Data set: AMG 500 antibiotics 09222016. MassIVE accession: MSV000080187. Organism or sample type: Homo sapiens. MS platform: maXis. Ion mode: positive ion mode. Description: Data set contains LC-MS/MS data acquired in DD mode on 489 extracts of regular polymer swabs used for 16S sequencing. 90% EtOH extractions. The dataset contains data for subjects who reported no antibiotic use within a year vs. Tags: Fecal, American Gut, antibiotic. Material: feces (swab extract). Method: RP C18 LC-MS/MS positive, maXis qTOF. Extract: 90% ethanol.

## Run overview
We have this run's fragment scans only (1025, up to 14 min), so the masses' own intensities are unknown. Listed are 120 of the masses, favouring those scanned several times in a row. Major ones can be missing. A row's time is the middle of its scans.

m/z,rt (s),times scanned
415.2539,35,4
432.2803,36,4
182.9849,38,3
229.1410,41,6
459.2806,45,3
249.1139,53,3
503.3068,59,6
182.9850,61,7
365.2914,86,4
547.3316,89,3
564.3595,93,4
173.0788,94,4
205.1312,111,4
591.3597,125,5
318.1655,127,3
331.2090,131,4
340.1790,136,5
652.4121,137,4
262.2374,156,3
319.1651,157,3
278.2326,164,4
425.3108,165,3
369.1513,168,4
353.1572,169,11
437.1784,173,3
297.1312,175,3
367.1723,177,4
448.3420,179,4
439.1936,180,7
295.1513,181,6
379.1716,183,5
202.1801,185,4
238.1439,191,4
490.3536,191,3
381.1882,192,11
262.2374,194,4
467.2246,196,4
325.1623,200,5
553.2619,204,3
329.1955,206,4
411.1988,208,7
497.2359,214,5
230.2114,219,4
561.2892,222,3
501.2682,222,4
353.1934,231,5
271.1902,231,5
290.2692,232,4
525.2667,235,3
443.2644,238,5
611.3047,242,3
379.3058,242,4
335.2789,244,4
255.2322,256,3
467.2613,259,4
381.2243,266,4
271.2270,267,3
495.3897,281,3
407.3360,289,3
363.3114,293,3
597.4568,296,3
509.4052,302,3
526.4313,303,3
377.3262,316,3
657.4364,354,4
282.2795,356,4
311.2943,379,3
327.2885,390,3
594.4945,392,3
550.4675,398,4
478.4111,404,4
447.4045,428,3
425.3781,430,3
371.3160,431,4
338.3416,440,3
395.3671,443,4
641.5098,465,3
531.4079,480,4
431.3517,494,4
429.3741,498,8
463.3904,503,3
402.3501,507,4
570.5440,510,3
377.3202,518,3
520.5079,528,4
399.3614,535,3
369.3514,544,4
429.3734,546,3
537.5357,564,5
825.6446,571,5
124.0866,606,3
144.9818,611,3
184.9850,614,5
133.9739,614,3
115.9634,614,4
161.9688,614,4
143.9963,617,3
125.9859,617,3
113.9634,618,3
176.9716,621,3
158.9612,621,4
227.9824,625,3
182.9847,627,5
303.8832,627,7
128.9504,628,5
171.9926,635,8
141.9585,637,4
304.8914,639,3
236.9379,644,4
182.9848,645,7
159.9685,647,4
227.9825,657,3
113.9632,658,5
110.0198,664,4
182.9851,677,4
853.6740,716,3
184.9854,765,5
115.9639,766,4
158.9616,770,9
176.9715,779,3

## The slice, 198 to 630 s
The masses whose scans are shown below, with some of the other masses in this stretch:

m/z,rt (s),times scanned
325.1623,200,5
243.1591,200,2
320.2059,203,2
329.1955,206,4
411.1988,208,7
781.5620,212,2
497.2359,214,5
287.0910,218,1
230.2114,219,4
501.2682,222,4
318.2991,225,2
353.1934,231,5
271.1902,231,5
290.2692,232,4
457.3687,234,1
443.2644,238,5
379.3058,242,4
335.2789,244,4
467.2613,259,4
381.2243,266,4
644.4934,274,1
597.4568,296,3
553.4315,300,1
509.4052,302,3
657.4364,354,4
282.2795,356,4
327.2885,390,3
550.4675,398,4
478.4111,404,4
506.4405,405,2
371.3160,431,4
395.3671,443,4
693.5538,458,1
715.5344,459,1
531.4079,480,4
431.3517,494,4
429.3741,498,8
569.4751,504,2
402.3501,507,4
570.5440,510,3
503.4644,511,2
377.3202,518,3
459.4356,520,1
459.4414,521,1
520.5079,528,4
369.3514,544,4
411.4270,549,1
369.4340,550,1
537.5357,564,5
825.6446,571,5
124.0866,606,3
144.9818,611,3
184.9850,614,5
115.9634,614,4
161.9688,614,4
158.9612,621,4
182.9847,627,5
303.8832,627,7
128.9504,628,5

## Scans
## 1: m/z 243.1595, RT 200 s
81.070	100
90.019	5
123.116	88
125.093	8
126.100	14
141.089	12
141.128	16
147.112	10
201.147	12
Ion formula C13H23O4+; adduct and structure open.
Ranked candidates for C13H22O4 [M+H]+:
  [2-(acetyloxymethyl)-3-methylcyclohexyl]methyl acetate, CC(=O)OCC1CCCC(C)C1COC(C)=O, p=0.10
  not listed, p=0.90
Peak assignments:
  m/z 81.070 C6H9+
  m/z 123.116 C9H15+
  m/z 141.128 C9H17O+

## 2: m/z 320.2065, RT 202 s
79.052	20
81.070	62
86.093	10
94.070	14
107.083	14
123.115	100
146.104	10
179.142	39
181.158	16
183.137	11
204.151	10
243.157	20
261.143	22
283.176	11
C15H30NO6+; most likely C15H26O6 as [M+NH4]+. No structure assigned.
Peak assignments:
  m/z 81.070 C6H9+
  m/z 123.115 C9H15+
  m/z 179.142 C12H19O+
  m/z 181.158 C12H21O+
  m/z 183.137 C11H19O2+
  m/z 204.151 C14H20O+•
  m/z 243.157 C13H23O4+
  m/z 283.176 C15H25NO4+•

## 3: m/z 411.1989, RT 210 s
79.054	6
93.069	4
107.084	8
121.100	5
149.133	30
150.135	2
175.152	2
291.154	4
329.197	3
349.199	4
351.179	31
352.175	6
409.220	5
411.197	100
C19H32NaO8+; most likely C19H32O8 as [M+Na]+. No structure assigned.
Peak assignments:
  m/z 79.054 C6H7+
  m/z 93.069 C7H9+
  m/z 107.084 C8H11+
  m/z 121.100 C9H13+
  m/z 149.133 C11H17+
  m/z 291.154 C15H24NaO4+
  m/z 329.197 C17H29O6+
  m/z 349.199 C18H30NaO5+
  m/z 411.197 C19H32NaO8+ precursor

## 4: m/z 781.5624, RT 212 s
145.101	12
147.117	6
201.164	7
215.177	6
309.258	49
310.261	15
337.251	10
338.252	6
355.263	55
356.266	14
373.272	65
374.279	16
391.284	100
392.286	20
Ion formula C48H77O8+; adduct and structure open.
Peak assignments:
  m/z 145.101 C11H13+
  m/z 147.117 C11H15+
  m/z 201.164 C15H21+
  m/z 309.258 C23H33+
  m/z 337.251 C24H33O+
  m/z 355.263 C24H35O2+
  m/z 373.272 C24H37O3+
  m/z 374.279 C24H38O3+•
  m/z 391.284 C24H39O4+

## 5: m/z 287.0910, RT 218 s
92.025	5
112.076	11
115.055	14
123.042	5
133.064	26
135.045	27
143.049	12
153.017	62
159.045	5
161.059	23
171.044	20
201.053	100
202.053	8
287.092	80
C16H15O5+; most likely C16H14O5 as [M+H]+. No structure assigned.
Ranked candidates for C16H14O5 [M+H]+:
  isosakuranetin, COc1ccc(C2CC(=O)c3c(O)cc(O)cc3O2)cc1, p=0.26
  Methyl-naringenin, CC1(c2ccc(O)cc2)CC(=O)c2c(O)cc(O)cc2O1, p=0.05
  COc1cccc(C2CC(=O)c3c(O)cc(O)cc3O2)c1, p=0.04
  not listed, p=0.65
Peak assignments:
  m/z 133.064 C9H9O+
  m/z 135.045 C8H7O2+
  m/z 143.049 C10H7O+
  m/z 153.017 C7H5O4+
  m/z 161.059 C10H9O2+
  m/z 171.044 C11H7O2+
  m/z 201.053 C12H9O3+
  m/z 287.092 C16H15O5+ precursor

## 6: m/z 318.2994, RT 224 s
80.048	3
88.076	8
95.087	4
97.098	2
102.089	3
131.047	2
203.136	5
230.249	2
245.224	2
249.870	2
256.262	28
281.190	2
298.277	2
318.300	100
C18H40NO3+; most likely C18H39NO3 as [M+H]+. No structure assigned.
Peak assignments:
  m/z 88.076 C4H10NO+
  m/z 230.249 C14H32NO+
  m/z 256.262 C16H34NO+
  m/z 318.300 C18H40NO3+ precursor

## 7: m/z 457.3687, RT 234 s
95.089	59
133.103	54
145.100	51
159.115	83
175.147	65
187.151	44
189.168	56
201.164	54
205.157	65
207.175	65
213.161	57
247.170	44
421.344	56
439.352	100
Tentative composition C30H49O3+. Much of the strong signal is not assigned to this ion.

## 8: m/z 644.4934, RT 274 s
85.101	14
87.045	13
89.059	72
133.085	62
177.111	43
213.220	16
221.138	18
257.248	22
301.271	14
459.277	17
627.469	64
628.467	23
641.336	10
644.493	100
C32H70NO11+; most likely C32H66O11 as [M+NH4]+. No structure assigned. Likely class: Organooxygen compounds. This scan alone may not settle the call.
Ranked candidates for C32H66O11 [M+NH4]+:
  CCCCCCCCCCCCOCCOCCOCCOCCOCCOCCOCCOCCOCCOCCO, p=0.42
  not listed, p=0.58
Peak assignments:
  m/z 85.101 C6H13+
  m/z 87.045 C4H7O2+
  m/z 89.059 C4H9O2+
  m/z 133.085 C6H13O3+
  m/z 177.111 C8H17O4+
  m/z 213.220 C14H29O+
  m/z 221.138 C10H21O5+
  m/z 257.248 C16H33O2+
  m/z 301.271 C18H37O3+
  m/z 459.277 C20H43O11+
  m/z 627.469 C32H67O11+
  m/z 644.493 C32H70NO11+ precursor

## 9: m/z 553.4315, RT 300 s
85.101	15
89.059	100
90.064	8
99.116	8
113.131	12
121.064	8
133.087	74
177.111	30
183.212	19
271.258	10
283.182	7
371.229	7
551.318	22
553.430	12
C29H61O9+; most likely C29H60O9 as [M+H]+. No structure assigned. This scan alone may not settle the call.
Ranked candidates for C29H60O9 [M+H]+:
  CCCCCCCCCCCCCOCCOCCOCCOCCOCCOCCOCCOCCO, p=0.32
  CC(C)CCCCCCCCCCOCCOCCOCCOCCOCCOCCOCCOCCO, p=0.04
  not listed, p=0.64
Peak assignments:
  m/z 85.101 C6H13+
  m/z 89.059 C4H9O2+
  m/z 99.116 C7H15+
  m/z 113.131 C8H17+
  m/z 121.064 C8H9O+
  m/z 177.111 C8H17O4+
  m/z 553.430 C29H61O9+ precursor

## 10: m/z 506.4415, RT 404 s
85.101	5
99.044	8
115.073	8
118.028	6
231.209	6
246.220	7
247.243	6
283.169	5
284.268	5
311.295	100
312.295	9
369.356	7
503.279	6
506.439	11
Small ions: 85.101 C6H13+. Candidate ion formulas, none certain: C28H60NO6+, score 0.14. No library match.

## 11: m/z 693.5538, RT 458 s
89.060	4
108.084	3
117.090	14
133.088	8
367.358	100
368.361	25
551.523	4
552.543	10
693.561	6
[M+H]+ of C38H76O10; a weak lead is CCCCCCCCCCCCCCCCCCCCCC(=O)OCCOCCOCCOCCOCCOCCOCCOCCO or something close to it.
Peak assignments:
  m/z 117.090 C6H13O2+
  m/z 367.358 C24H47O2+

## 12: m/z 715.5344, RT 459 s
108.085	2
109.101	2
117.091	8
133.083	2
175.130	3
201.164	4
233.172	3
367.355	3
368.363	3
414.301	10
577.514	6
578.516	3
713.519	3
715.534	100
Appears at about the same time as scan 11, and the two masses fit one molecule, C38H76O10, as [M+H]+ there and [M+Na]+ here. So this ion is probably C38H76NaO10+.

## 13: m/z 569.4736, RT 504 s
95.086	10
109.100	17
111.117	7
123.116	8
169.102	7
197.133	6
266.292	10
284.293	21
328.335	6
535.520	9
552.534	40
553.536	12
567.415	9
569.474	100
Small ions: 123.116 C9H15+, 111.117 C8H15+, 95.086 C7H11+. No confident formula. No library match.

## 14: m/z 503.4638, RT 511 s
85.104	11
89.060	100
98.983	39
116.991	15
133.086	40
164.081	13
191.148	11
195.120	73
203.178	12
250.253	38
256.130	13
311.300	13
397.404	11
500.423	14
Small ions: 133.086 C6H13O3+, 89.060 C4H9O2+. Often a marker: 133.086 (polyethylene glycol unit), 89.060 (polyethylene glycol unit); isomers are possible. No confident formula. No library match.

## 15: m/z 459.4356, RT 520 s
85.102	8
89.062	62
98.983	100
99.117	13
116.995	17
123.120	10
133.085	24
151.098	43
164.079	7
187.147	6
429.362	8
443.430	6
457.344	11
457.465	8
Small ions: 99.117 C7H15+. No confident formula. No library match.

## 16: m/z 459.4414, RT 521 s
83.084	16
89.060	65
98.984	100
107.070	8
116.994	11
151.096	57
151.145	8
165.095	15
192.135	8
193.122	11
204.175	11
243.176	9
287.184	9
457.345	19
Tentative composition C28H59O4+.

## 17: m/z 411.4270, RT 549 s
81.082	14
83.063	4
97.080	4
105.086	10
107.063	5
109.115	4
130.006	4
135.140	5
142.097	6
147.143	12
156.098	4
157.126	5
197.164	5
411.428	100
No confident formula. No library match.

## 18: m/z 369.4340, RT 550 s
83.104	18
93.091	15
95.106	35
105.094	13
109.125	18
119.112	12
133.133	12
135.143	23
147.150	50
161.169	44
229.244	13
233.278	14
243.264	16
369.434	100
Small ions: 147.150 C7H19N2O+, 133.133 C6H17N2O+. No confident formula. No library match.

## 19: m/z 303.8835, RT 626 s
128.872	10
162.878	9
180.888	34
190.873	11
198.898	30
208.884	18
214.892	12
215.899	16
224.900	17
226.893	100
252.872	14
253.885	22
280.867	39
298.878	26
Likely inorganic or metal-containing ion.

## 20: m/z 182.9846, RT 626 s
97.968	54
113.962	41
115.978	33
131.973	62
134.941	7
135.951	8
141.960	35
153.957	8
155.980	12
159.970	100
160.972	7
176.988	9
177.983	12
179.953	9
Likely inorganic or metal-containing ion.

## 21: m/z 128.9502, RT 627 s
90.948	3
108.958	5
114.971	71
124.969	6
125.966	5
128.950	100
Likely inorganic or metal-containing ion.

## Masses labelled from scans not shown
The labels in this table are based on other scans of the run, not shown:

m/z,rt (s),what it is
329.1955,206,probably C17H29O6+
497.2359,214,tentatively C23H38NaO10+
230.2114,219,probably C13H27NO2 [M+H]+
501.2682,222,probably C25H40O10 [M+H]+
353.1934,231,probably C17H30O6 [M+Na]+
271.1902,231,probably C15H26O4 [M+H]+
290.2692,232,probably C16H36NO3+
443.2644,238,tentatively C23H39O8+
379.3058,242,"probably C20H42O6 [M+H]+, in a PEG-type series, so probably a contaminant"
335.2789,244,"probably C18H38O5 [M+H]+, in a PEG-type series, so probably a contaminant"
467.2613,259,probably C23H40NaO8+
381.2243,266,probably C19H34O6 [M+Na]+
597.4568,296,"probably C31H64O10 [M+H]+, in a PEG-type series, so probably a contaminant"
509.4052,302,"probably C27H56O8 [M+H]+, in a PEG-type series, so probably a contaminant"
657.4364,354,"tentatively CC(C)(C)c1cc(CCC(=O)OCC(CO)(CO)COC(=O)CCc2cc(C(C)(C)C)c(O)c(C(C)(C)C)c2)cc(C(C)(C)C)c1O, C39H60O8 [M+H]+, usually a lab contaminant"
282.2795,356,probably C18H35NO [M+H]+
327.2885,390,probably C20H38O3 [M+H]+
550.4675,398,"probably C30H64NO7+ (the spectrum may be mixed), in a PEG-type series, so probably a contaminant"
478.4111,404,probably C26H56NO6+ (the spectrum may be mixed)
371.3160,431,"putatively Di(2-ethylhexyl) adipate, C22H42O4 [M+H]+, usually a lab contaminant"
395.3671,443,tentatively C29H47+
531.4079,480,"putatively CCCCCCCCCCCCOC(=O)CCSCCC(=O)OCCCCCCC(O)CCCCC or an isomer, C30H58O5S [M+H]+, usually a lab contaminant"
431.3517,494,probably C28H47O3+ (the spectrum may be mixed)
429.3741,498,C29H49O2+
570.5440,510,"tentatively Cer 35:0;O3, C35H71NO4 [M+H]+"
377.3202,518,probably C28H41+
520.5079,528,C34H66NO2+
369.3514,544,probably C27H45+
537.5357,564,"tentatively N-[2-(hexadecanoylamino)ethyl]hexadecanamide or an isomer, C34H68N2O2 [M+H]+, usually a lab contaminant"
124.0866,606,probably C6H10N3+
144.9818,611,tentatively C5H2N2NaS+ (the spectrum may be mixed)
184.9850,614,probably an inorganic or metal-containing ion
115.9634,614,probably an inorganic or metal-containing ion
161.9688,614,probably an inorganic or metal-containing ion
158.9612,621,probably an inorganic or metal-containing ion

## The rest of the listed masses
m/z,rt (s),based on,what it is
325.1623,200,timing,probably [M+Na]+ of the molecule that gives 320.2059 (C15H26O6)
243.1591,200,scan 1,C13H23O4+
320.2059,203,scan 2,probably C15H26O6 [M+NH4]+
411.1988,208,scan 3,probably C19H32O8 [M+Na]+
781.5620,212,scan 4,C48H77O8+
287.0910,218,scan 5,probably C16H14O5 [M+H]+
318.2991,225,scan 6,probably C18H39NO3 [M+H]+
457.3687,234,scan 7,tentatively C30H49O3+ (the spectrum may be mixed)
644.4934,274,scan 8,probably C32H66O11 [M+NH4]+
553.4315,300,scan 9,"probably C29H60O9 [M+H]+, in a PEG-type series, so probably a contaminant"
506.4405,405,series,"probably an ethoxylated polymer, in a series with steps of C2H4O"
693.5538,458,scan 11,"tentatively CCCCCCCCCCCCCCCCCCCCCC(=O)OCCOCCOCCOCCOCCOCCOCCOCCO or an isomer, C38H76O10 [M+H]+, usually a lab contaminant"
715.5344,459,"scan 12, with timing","probably [M+Na]+ of the molecule that gives 693.5538 (C38H76O10), usually a lab contaminant"
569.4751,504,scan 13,no label
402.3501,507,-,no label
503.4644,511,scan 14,no label
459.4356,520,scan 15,no label
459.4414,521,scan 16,tentatively C28H59O4+
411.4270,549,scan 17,no label
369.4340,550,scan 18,no label
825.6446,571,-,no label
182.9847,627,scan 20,probably an inorganic or metal-containing ion
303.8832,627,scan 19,probably an inorganic or metal-containing ion
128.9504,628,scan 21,probably an inorganic or metal-containing ion

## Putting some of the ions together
- At 203 s, 2 masses probably come from one molecule, C15H26O6: 320.2059 [M+NH4]+ and 325.1623 [M+Na]+.
- At 458 s, 2 masses probably come from one molecule, tentatively CCCCCCCCCCCCCCCCCCCCCC(=O)OCCOCCOCCOCCOCCOCCOCCOCCO or an isomer (C38H76O10), usually a lab contaminant: 693.5538 [M+H]+ and 715.5344 [M+Na]+.